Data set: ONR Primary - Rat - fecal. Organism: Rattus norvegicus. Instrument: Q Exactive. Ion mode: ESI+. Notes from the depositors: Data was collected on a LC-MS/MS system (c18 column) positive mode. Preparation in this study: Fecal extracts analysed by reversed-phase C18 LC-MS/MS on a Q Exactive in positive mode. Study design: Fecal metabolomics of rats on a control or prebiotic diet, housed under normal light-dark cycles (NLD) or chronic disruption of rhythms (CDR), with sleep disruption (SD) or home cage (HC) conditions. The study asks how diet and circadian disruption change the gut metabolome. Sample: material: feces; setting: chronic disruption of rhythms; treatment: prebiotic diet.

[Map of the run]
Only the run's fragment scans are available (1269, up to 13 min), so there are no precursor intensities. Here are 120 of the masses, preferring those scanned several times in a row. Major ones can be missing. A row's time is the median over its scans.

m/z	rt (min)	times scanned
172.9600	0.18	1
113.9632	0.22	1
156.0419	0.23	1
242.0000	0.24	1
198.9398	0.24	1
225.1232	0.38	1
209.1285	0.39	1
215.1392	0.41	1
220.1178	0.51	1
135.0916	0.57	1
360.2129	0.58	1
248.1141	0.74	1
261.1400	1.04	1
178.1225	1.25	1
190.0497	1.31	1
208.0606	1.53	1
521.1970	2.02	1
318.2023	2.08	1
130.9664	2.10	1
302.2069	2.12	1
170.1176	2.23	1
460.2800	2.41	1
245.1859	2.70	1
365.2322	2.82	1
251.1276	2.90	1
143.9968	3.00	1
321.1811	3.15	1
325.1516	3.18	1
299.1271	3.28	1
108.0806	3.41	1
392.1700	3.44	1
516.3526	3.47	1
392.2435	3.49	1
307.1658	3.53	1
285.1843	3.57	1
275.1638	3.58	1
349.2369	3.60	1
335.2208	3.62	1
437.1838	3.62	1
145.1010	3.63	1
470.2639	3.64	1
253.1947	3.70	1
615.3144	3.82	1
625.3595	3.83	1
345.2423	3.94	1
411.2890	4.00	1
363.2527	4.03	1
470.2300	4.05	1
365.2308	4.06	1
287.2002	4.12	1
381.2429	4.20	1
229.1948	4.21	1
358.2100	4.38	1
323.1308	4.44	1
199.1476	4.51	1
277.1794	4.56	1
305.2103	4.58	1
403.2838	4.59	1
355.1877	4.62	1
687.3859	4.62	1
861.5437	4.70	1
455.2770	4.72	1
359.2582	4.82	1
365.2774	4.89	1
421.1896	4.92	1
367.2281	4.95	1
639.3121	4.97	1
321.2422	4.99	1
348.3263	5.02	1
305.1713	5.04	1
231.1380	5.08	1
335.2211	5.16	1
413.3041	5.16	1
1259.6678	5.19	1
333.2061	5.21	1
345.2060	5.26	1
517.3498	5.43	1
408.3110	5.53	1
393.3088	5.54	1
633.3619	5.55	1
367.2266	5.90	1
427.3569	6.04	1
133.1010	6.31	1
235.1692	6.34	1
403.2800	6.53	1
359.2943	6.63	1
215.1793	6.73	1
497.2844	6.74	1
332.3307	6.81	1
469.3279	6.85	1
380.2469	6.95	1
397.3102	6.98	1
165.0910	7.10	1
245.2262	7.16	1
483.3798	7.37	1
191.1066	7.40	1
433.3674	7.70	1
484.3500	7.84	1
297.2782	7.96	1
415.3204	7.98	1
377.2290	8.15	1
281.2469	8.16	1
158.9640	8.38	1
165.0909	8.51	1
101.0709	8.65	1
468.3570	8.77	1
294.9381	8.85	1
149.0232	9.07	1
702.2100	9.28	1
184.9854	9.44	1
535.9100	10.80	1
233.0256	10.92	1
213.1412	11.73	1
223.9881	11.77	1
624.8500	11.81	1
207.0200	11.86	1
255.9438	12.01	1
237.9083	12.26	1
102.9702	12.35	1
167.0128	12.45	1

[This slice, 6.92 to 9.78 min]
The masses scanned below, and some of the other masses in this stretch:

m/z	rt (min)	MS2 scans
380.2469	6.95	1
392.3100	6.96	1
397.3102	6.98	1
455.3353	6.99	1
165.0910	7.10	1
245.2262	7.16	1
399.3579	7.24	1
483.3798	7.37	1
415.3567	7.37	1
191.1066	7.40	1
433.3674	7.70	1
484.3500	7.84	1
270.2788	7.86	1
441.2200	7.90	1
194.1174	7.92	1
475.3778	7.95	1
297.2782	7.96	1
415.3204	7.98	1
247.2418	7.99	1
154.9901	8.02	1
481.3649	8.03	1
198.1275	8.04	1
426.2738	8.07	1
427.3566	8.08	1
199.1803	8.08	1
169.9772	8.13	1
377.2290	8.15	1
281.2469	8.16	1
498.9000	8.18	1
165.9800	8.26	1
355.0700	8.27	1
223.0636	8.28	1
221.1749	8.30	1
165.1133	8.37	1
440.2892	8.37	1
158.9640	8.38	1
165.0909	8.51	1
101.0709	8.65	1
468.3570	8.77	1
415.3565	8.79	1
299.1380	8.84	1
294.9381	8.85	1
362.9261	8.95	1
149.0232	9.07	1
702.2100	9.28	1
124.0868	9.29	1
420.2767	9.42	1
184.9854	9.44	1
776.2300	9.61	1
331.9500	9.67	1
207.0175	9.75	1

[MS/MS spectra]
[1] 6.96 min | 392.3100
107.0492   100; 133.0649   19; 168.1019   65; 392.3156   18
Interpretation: Small ions: 107.0492 C7H7O+. Ranked ion formulas (unconfirmed): C19H42N3O5+ 0.13.

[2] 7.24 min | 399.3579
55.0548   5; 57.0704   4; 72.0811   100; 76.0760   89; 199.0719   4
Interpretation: Tentative composition C23H47N2O3+.
Peak assignments:
  76.0760 C3H10NO+
  72.0811 C4H10N+
  57.0704 C4H9+
  55.0548 C4H7+

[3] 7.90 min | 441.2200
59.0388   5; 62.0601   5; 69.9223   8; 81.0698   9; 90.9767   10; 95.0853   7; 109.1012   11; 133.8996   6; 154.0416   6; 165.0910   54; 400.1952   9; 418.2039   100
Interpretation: Small ions: 109.1012 C8H13+, 95.0853 C7H11+, 81.0698 C6H9+, 62.0601 C2H8NO+.

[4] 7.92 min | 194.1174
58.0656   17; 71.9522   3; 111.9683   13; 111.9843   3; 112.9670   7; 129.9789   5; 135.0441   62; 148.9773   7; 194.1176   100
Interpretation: C11H16NO2+; most likely C11H16NO2 as [M]+. No structure assigned.
Chance of each structure for C11H16NO2 [M]+:
  0.53 (4-carboxyphenyl)methyl-trimethylazanium, C[N+](C)(C)Cc1ccc(C(=O)O)cc1
  0.47 something else
Peak assignments:
  194.1176 C11H16NO2+ (precursor)
  135.0441 C8H7O2+ (loss of C3H9N)
  58.0656 C3H8N+

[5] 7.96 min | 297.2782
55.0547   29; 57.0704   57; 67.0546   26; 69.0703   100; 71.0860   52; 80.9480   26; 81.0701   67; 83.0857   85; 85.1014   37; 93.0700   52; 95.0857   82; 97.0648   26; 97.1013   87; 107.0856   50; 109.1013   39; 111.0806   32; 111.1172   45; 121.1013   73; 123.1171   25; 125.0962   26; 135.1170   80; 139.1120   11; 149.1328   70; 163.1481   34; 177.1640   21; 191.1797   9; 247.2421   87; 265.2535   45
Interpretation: Tentatively the lipid FA 18:1 methyl ester (C19H36O2, [M+H]+).
Peak assignments:
  265.2535 C18H33O+ (loss of CH4O)
  247.2421 C18H31+
  163.1481 C12H19+
  149.1328 C11H17+
  139.1120 C9H15O+
  135.1170 C10H15+
  125.0962 C8H13O+
  123.1171 C9H15+
  121.1013 C9H13+
  111.1172 C8H15+
  111.0806 C7H11O+
  109.1013 C8H13+
  107.0856 C8H11+
  97.1013 C7H13+
  97.0648 C6H9O+
  95.0857 C7H11+
  93.0700 C7H9+
  85.1014 C6H13+
  83.0857 C6H11+
  81.0701 C6H9+
  71.0860 C5H11+
  69.0703 C5H9+
  67.0546 C5H7+
  57.0704 C4H9+
  55.0547 C4H7+

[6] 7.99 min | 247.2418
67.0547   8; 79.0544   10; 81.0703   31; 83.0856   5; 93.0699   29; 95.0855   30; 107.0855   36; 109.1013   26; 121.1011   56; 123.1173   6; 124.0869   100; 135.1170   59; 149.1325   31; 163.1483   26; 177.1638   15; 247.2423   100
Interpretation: Ion formula C18H31+; adduct and structure open.
Peak assignments:
  247.2423 C18H31+ (precursor)
  177.1638 C13H21+ (loss of C5H10)
  163.1483 C12H19+ (loss of C6H12)
  149.1325 C11H17+ (loss of C7H14)
  135.1170 C10H15+
  123.1173 C9H15+
  121.1011 C9H13+
  109.1013 C8H13+
  107.0855 C8H11+
  95.0855 C7H11+
  93.0699 C7H9+
  83.0856 C6H11+
  81.0703 C6H9+
  79.0544 C6H7+
  67.0547 C5H7+

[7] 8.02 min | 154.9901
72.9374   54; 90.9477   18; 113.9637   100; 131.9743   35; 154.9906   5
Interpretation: Reads as inorganic or metal-containing ion.

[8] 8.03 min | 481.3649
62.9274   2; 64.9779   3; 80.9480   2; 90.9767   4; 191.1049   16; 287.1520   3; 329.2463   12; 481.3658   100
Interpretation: Tentative composition C30H50NaO3+. A better scan would help confirm this.
Peak assignments:
  481.3658 C30H50NaO3+ (precursor)
  191.1049 C10H16NaO2+

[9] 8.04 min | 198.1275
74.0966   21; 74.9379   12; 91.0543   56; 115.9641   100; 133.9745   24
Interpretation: Ion formula C14H16N+; adduct and structure open. Some main peaks are unassigned, so the spectrum may be mixed.

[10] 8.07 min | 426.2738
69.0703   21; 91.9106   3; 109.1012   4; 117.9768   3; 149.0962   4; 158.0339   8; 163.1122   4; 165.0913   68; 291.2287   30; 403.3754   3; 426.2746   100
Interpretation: Small ions: 163.1122 C11H15O+, 149.0962 C10H13O+, 109.1012 C8H13+, 69.0703 C5H9+.

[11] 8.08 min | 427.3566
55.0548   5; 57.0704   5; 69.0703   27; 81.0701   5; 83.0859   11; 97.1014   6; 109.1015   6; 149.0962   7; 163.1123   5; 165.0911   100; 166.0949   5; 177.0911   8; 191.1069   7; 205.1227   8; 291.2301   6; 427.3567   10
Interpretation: [M+H]+ of C29H46O2; a weak lead is CC(C)=CCCC(C)=CCCC(C)CCCC1(C)CCc2c(C)c(O)c(C)c(C)c2O1 or something close to it. Class: Prenol lipids.
Chance of each structure for C29H46O2 [M+H]+:
  0.41 CC(C)=CCCC(C)=CCCC(C)CCCC1(C)CCc2c(C)c(O)c(C)c(C)c2O1
  0.59 something else
Peak assignments:
  427.3567 C29H47O2+ (precursor)
  205.1227 C13H17O2+
  191.1069 C12H15O2+
  177.0911 C11H13O2+
  165.0911 C10H13O2+
  163.1123 C11H15O+
  149.0962 C10H13O+
  109.1015 C8H13+
  97.1014 C7H13+
  83.0859 C6H11+
  81.0701 C6H9+
  69.0703 C5H9+
  57.0704 C4H9+
  55.0548 C4H7+

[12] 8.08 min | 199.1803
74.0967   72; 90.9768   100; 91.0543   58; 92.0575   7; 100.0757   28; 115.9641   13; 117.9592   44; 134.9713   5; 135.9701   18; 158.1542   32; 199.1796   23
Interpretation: Tentative composition C11H23N2O+. Class: Organic carbonic acids and derivatives.
Peak assignments:
  199.1796 C11H23N2O+ (precursor)
  158.1542 C9H20NO+ (loss of C2H3N)
  100.0757 C5H10NO+ (loss of C6H13N)
  91.0543 C7H7+
  74.0967 C4H12N+

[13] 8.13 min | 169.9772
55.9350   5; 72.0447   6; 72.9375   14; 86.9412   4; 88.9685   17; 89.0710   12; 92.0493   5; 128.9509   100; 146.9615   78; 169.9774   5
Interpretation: Reads as inorganic or metal-containing ion.

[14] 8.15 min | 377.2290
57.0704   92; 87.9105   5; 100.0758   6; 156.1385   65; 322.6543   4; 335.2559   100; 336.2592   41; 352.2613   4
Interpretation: Small ions: 156.1385 C9H18NO+, 100.0758 C5H10NO+, 57.0704 C4H9+.

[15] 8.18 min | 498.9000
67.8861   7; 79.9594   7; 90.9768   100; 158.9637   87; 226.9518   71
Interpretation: Reads as salt cluster ion.

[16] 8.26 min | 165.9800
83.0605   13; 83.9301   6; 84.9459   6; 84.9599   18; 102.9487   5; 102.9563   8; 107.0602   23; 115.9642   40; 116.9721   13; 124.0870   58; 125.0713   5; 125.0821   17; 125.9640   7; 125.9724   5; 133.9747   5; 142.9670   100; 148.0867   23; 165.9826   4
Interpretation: Reads as inorganic or metal-containing ion. A better scan would help confirm this.

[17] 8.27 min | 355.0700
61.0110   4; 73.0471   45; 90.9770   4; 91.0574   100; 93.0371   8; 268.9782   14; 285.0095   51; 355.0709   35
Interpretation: Reads as siloxane background ion.

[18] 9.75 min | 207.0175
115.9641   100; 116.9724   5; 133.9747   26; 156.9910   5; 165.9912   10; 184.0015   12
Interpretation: Reads as inorganic or metal-containing ion. A better scan would help confirm this.

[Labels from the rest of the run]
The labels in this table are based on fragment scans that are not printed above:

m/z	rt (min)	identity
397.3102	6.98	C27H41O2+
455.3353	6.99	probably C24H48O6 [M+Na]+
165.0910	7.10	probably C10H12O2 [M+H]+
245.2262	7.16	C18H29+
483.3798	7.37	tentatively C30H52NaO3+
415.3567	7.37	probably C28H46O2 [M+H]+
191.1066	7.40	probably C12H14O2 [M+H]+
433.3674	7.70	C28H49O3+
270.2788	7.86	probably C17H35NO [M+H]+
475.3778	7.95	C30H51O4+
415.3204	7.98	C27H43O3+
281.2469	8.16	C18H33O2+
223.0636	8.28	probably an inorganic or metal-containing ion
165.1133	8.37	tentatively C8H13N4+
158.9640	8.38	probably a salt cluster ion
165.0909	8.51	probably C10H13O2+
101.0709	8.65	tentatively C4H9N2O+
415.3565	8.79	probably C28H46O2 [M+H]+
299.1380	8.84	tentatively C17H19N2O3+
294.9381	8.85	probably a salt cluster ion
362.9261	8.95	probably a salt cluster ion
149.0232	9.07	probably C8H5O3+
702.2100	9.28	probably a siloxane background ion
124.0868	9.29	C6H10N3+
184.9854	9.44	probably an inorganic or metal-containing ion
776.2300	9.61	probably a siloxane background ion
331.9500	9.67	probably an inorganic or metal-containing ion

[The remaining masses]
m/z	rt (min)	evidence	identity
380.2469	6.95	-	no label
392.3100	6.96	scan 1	no label
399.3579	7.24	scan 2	tentatively C23H47N2O3+
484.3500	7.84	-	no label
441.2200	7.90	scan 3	no label
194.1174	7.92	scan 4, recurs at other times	probably C11H16NO2 [M]+ (perhaps background, or a peak's tail)
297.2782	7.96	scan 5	tentatively FA 18:1 methyl ester, C19H36O2 [M+H]+
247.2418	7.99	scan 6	C18H31+
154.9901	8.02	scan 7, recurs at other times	probably an inorganic or metal-containing ion (perhaps background, or a peak's tail)
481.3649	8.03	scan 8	tentatively C30H50NaO3+
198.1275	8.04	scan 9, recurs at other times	probably C14H16N+ (the spectrum may be mixed) (perhaps background, or a peak's tail)
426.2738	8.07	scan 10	no label
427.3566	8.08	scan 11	tentatively CC(C)=CCCC(C)=CCCC(C)CCCC1(C)CCc2c(C)c(O)c(C)c(C)c2O1 or an isomer, C29H46O2 [M+H]+
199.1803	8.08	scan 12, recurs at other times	tentatively C11H23N2O+ (perhaps background, or a peak's tail)
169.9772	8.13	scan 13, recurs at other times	probably an inorganic or metal-containing ion (perhaps background, or a peak's tail)
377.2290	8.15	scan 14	no label
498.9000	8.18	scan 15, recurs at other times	probably a salt cluster ion (perhaps background, or a peak's tail)
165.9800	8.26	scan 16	probably an inorganic or metal-containing ion
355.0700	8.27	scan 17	probably a siloxane background ion
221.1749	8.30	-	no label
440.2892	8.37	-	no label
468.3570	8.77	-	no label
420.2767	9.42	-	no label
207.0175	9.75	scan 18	probably an inorganic or metal-containing ion